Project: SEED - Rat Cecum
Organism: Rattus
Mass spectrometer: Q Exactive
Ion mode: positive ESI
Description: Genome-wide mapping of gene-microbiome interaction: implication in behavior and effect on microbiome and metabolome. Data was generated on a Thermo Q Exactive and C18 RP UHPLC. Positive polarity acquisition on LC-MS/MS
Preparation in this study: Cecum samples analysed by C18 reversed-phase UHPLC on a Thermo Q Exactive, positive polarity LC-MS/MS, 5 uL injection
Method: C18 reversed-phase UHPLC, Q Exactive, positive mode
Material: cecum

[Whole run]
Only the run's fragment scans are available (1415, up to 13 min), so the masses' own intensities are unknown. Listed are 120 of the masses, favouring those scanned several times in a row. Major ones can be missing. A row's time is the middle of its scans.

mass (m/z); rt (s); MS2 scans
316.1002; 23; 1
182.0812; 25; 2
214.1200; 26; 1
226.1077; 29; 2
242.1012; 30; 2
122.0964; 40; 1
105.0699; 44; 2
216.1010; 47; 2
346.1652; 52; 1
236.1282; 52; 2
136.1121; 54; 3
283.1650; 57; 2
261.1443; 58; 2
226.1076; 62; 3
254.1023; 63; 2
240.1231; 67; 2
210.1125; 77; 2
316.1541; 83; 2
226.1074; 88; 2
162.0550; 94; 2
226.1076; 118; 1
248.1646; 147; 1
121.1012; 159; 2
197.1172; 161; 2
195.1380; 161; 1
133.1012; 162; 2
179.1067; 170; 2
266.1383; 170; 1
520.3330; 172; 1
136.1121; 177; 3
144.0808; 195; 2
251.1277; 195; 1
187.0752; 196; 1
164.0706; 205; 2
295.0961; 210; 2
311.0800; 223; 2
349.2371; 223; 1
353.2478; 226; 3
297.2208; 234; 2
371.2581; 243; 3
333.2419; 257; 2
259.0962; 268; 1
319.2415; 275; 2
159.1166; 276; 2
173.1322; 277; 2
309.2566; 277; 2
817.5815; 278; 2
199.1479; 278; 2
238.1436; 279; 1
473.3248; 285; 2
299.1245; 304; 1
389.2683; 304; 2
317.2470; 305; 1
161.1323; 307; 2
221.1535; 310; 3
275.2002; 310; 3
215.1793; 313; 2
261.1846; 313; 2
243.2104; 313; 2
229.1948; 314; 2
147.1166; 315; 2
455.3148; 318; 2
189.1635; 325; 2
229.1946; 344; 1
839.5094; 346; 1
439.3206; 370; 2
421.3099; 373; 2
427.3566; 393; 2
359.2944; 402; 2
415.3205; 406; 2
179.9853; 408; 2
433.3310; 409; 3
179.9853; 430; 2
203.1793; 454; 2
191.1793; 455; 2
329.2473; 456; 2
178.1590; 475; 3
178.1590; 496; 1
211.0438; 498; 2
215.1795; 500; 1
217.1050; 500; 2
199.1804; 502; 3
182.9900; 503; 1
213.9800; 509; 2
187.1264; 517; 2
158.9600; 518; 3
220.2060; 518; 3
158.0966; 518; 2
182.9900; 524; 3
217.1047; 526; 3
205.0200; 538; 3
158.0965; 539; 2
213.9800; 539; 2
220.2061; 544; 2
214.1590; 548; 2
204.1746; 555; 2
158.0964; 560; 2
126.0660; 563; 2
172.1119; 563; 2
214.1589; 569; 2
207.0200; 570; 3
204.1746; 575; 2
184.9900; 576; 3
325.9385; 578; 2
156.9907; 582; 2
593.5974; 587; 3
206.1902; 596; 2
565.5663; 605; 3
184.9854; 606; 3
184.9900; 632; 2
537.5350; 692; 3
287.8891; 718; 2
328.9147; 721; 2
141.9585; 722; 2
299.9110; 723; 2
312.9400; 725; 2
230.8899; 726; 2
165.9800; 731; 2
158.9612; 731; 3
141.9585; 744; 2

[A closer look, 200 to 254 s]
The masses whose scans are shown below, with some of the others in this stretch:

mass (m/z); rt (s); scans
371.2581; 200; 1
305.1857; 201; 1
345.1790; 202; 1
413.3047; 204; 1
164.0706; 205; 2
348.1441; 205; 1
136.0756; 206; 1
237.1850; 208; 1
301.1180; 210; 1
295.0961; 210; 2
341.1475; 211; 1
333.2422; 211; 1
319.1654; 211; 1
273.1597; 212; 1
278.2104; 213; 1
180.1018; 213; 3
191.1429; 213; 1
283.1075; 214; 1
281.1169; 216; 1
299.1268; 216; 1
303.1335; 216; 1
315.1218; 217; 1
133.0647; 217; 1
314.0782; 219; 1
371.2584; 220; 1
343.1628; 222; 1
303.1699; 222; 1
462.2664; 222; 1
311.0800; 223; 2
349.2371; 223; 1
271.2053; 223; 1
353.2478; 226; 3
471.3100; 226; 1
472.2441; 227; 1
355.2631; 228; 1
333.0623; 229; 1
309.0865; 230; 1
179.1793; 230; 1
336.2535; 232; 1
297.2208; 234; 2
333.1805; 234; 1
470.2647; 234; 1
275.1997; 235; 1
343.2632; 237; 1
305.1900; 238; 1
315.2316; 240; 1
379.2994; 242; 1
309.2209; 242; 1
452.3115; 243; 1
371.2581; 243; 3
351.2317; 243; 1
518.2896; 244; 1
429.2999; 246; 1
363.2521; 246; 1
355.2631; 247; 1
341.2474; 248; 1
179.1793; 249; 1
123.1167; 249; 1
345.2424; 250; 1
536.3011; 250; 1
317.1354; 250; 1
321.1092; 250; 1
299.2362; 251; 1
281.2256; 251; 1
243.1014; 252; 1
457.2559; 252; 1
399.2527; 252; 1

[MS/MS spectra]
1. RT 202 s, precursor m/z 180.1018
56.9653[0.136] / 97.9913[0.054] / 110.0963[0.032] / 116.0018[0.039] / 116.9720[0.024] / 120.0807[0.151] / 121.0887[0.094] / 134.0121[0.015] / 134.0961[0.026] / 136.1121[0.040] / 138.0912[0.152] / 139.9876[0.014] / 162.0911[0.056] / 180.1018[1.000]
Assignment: Ion formula C10H14NO2+; adduct and structure open.

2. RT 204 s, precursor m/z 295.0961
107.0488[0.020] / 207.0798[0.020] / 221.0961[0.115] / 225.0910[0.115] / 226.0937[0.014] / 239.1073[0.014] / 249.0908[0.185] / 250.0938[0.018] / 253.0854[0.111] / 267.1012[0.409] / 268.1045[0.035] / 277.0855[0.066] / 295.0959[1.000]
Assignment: Ion formula C18H15O4+; adduct and structure open.

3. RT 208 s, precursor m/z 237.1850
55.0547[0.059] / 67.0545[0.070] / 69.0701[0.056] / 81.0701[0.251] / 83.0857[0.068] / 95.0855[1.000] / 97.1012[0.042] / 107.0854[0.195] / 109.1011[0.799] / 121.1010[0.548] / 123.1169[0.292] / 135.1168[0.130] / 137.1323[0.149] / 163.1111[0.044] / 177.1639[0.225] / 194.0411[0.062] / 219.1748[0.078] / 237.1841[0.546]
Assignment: Ion formula C15H25O2+; adduct and structure open.

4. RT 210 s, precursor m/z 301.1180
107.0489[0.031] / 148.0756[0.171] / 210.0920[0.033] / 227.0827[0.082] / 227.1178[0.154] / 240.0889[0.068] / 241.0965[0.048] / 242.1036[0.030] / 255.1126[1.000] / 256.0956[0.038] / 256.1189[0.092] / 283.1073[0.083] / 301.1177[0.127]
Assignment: C16H17N2O4+; most likely C16H16N2O4 as [M+H]+. No structure assigned.
Ranked candidates for C16H16N2O4 [M+H]+:
0.05 C=CC1=C(C)C(=CC2=C(C)C(=CCC(=O)O)C(=O)N2)NC1=O (in silico)
0.05 C=CC1=C(C)C(=O)NC1=CC1=C(C)C(=CCC(=O)O)C(=O)N1 (in silico)
0.90 something else

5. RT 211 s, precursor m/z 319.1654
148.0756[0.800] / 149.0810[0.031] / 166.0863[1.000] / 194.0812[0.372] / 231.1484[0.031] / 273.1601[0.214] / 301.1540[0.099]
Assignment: C17H23N2O4+; most likely C17H22N2O4 as [M+H]+. No structure assigned.

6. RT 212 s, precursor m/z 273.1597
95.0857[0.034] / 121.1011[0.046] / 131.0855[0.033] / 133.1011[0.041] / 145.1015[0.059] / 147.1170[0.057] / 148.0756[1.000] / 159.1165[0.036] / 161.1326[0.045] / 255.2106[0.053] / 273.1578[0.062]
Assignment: Tentative composition C16H21N2O2+.

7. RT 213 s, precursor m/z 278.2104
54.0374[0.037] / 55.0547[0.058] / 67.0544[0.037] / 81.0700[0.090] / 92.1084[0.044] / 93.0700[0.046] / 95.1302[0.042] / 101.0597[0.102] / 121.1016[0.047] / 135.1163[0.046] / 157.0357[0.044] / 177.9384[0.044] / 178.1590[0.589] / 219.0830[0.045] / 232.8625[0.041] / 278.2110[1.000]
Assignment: Ion formula C17H28NO2+; adduct and structure open.

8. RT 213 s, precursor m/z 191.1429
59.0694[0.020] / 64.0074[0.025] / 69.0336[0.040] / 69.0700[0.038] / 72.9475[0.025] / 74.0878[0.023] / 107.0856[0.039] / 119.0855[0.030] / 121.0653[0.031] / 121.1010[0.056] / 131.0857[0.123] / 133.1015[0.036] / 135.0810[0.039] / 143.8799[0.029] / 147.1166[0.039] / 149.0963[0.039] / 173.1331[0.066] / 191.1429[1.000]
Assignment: Ion formula C13H19O+; adduct and structure open. Class: Organooxygen compounds.

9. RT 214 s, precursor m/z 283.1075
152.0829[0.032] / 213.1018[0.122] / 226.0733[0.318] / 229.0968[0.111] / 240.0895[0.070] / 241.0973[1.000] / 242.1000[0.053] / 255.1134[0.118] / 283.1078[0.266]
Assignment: Comes out with scan 4, and the two masses fit one molecule, C16H16N2O4, as [M+H]+ there and [M+H-H2O]+ here. So this ion is probably C16H15N2O3+.

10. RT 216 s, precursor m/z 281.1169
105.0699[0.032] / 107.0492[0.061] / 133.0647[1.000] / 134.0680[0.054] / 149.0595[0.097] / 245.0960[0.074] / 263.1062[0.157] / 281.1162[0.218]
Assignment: Ion formula C18H17O3+; adduct and structure open. Class: Furanoid lignans.

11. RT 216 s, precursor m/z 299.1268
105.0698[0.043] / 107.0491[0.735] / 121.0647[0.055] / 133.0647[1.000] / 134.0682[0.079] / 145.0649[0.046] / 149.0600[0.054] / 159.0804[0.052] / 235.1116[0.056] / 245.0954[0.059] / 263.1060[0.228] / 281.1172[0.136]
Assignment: Enterolactone, C18H18O4, [M+H]+, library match (level 2). SMILES O=C1OCC(Cc2cccc(O)c2)C1Cc1cccc(O)c1. Compound class: Furanoid lignans.

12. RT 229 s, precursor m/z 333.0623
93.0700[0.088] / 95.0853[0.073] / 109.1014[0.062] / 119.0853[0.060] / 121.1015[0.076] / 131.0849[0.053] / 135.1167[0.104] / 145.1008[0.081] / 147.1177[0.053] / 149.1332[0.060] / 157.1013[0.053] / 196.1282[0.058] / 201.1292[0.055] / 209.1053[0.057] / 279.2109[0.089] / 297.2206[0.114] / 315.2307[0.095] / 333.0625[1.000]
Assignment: Ion formula C12H14N4NaO4S+; adduct and structure open. This ion alone may not settle the call.

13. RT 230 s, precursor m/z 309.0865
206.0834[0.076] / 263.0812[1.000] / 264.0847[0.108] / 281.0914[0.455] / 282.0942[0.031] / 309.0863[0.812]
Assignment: [M+H]+ of C17H12N2O4, probably Flazin, O=C(O)c1cc2c([nH]c3ccccc32)c(-c2ccc(CO)o2)n1.
Ranked candidates for C17H12N2O4 [M+H]+:
0.75 Flazin, O=C(O)c1cc2c([nH]c3ccccc32)c(-c2ccc(CO)o2)n1
0.25 something else

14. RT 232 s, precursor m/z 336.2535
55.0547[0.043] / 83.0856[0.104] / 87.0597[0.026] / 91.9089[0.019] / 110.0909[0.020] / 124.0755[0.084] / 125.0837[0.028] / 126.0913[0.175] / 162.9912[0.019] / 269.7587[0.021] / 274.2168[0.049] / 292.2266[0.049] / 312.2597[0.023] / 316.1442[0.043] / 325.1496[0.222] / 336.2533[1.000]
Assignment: C20H34NO3+; most likely C20H33NO3 as [M+H]+. No structure assigned.

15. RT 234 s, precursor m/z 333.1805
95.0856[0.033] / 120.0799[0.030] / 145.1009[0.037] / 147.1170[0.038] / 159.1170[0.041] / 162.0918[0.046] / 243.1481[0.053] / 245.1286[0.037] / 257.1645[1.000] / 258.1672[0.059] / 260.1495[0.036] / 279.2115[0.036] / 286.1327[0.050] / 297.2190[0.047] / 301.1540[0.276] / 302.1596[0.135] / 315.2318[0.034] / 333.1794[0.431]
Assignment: C18H25N2O4+; most likely C18H24N2O4 as [M+H]+. No structure assigned.

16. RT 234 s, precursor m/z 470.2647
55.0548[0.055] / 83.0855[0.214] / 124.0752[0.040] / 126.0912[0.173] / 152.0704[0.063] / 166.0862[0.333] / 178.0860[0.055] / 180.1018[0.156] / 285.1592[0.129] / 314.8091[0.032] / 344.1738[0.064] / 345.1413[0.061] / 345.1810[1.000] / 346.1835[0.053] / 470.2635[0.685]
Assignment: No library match. Candidate ion formulas, none certain: C26H36N3O5+ 0.49. Fragments with one fitting formula: 152.0704 C8H10NO2+, 126.0912 C7H12NO+, 83.0855 C6H11+, 55.0548 C4H7+.

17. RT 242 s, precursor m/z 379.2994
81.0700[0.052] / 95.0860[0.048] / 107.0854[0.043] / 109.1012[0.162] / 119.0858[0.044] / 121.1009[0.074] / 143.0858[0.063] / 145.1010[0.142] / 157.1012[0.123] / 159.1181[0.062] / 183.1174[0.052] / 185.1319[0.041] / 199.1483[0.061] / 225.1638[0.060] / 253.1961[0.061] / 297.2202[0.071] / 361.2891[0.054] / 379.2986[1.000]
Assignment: Ion formula C27H39O+; adduct and structure open. Class: Steroids and steroid derivatives.

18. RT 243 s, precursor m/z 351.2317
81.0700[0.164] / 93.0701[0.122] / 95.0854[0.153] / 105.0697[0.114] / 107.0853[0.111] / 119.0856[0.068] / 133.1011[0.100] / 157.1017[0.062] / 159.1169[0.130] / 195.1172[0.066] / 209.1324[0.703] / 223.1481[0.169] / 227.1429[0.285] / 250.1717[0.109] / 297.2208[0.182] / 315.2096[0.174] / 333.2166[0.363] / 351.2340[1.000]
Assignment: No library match. Formula: undetermined. Mass differences fit 2 H2O to 315.2096. Fragments with one fitting formula: 159.1169 C12H15+, 105.0697 C8H9+, 95.0854 C7H11+, 93.0701 C7H9+, 81.0700 C6H9+.

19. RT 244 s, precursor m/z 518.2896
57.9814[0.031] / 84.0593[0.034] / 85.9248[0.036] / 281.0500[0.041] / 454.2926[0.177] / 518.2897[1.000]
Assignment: Tentative composition C27H45NNaO5S+. This scan alone may not settle the call.

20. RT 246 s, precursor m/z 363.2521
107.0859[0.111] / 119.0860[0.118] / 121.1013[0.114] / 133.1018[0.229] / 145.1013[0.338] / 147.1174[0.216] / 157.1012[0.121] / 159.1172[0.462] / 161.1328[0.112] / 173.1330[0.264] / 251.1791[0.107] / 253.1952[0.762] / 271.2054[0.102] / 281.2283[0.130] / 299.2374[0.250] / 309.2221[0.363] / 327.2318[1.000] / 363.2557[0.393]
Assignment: C22H35O4+; most likely C22H34O4 as [M+H]+. No structure assigned. Class: Steroids and steroid derivatives.
Ranked candidates:
0.12 Dinorhyocholic acid, CC(C(=O)O)C1CCC2C3C(O)C(O)C4CC(O)CCC4(C)C3CCC12C as [M+H-H2O]+
0.09 CC1C(=O)OC2CC3C4CCC5CC(O)C(O)CC5(C)C4CCC3(C)C21 as [M+H]+
0.08 CC(C(=O)O)C1CCC2C3CCC4CC(O)CCC4(C)C3C(=O)CC12C as [M+H]+
0.07 Dinoravicholic acid, CC(C(=O)O)C1C(O)CC2C3C(O)CC4CC(O)CCC4(C)C3CCC21C as [M+H-H2O]+
0.64 something else

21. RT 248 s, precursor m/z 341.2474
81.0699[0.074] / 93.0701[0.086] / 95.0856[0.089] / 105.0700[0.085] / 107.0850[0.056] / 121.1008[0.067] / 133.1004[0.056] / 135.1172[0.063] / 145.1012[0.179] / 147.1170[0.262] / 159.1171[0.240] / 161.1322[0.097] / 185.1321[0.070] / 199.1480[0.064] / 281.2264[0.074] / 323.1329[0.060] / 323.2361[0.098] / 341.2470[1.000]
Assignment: C23H33O2+; most likely C23H32O2 as [M+H]+. No structure assigned. This scan alone may not settle the call.
Ranked candidates for C23H32O2 [M+H]+:
0.42 Medrogestone, CC(=O)C1(C)CCC2C3C=C(C)C4=CC(=O)CCC4(C)C3CCC21C
0.10 CCC12CCC3C4CCC(=O)C=C4CC(C)C3C1CCC21C=CCO1
0.08 CC=C1CCC2C(=C1C)CC1C2CC=C2CC(OC(C)=O)CCC21C
0.40 something else

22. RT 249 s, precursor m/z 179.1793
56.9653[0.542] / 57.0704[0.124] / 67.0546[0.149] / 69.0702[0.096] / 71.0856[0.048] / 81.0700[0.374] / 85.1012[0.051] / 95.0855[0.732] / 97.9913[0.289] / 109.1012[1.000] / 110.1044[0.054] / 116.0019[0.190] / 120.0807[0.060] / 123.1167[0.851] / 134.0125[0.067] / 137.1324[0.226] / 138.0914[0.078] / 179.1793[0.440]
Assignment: Ion formula C13H23+; adduct and structure open.

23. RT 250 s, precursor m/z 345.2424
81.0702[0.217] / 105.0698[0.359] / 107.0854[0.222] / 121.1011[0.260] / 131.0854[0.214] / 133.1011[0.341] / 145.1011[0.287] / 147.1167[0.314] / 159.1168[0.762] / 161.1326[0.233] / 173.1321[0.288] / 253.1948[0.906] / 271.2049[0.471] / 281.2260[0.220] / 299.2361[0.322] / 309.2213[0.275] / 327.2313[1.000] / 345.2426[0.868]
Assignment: Comes out with scan 20, and together they fit one molecule, C22H34O4, as [M+H]+ there and [M+H-H2O]+ here. So this ion is probably C22H33O3+.

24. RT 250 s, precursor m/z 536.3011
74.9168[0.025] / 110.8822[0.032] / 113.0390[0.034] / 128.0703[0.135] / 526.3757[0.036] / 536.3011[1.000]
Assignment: Tentative composition C27H47NNaO6S+.

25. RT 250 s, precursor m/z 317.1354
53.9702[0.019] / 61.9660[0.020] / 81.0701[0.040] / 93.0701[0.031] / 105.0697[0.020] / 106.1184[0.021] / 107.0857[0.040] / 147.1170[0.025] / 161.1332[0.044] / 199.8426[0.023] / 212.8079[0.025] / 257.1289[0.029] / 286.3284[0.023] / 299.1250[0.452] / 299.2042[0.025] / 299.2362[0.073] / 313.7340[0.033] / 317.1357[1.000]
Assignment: Ion formula C16H22NaO5+; adduct and structure open.

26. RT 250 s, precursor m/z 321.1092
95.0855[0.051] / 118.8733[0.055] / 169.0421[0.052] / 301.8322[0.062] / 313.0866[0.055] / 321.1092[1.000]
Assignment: Tentative composition C18H18NaO4+. This scan alone may not settle the call.

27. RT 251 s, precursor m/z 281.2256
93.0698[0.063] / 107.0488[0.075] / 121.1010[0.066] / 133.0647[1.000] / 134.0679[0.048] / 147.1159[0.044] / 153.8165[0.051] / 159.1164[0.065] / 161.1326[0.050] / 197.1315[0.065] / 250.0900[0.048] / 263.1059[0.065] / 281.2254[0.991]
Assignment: Ion formula C21H29+; adduct and structure open. This scan alone may not settle the call.

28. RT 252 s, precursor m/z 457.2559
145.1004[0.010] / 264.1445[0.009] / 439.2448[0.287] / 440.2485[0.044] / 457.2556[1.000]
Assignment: Ion formula C25H38NaO6+; adduct and structure open. This scan alone may not settle the call.

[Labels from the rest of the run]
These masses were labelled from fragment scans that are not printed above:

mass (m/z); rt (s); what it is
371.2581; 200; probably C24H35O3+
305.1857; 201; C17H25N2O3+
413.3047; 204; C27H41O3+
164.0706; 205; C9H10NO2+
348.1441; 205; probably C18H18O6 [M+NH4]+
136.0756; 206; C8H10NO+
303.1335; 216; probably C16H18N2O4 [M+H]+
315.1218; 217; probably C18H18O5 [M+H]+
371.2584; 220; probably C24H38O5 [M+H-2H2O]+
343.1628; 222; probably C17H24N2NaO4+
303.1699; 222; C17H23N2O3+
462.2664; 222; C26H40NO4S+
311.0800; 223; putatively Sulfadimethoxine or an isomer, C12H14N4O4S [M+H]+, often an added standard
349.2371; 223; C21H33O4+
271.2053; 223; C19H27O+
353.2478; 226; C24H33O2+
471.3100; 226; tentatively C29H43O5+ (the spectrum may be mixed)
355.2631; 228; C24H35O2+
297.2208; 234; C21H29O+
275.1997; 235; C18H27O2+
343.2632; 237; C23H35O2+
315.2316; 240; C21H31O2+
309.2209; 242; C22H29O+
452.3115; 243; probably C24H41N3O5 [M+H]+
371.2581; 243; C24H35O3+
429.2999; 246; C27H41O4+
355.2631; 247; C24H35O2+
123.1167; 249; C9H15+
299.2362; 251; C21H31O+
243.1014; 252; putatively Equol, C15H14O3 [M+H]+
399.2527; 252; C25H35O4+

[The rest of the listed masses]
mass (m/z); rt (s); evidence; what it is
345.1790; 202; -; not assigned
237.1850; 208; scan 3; C15H25O2+
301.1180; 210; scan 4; probably C16H16N2O4 [M+H]+
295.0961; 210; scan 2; C18H15O4+
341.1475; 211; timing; probably [M+Na]+ of the molecule that gives 319.1654 (C17H22N2O4)
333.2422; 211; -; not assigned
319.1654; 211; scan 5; probably C17H22N2O4 [M+H]+
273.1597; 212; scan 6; tentatively C16H21N2O2+
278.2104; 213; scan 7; C17H28NO2+
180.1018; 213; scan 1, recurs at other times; C10H14NO2+ (perhaps background, or a peak's tail)
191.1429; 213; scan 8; C13H19O+
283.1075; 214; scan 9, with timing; probably [M+H-H2O]+ of the molecule that gives 301.1180 (C16H16N2O4)
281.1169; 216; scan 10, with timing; probably [M+H-H2O]+ of the molecule that gives 299.1268 (putatively Enterolactone)
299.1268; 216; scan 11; putatively Enterolactone, C18H18O4 [M+H]+
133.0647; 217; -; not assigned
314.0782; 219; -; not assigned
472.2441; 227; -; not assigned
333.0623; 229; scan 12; probably C12H14N4NaO4S+
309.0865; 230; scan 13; likely Flazin, C17H12N2O4 [M+H]+
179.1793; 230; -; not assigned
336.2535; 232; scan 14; probably C20H33NO3 [M+H]+
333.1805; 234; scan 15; probably C18H24N2O4 [M+H]+
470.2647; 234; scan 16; not assigned
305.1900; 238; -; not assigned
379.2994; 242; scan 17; C27H39O+
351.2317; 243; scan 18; not assigned
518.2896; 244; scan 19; tentatively C27H45NNaO5S+
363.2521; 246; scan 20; probably C22H34O4 [M+H]+
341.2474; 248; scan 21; probably C23H32O2 [M+H]+
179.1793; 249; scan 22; C13H23+
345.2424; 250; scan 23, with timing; probably [M+H-H2O]+ of the molecule that gives 363.2521 (C22H34O4)
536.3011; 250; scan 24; tentatively C27H47NNaO6S+
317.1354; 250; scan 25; C16H22NaO5+
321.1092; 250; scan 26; tentatively C18H18NaO4+
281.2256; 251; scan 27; probably C21H29+
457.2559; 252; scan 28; probably C25H38NaO6+

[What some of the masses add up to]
- At 210 s, 2 masses probably come from one molecule, C16H16N2O4: 301.1180 [M+H]+ and 283.1075 [M+H-H2O]+.
- At 211 s, 2 masses probably come from one molecule, C17H22N2O4: 319.1654 [M+H]+ and 341.1475 [M+Na]+.
- At 216 s, 2 masses probably come from one molecule, putatively Enterolactone (C18H18O4): 299.1268 [M+H]+ and 281.1169 [M+H-H2O]+.
- At 246 s, 2 masses probably come from one molecule, C22H34O4: 363.2521 [M+H]+ and 345.2424 [M+H-H2O]+.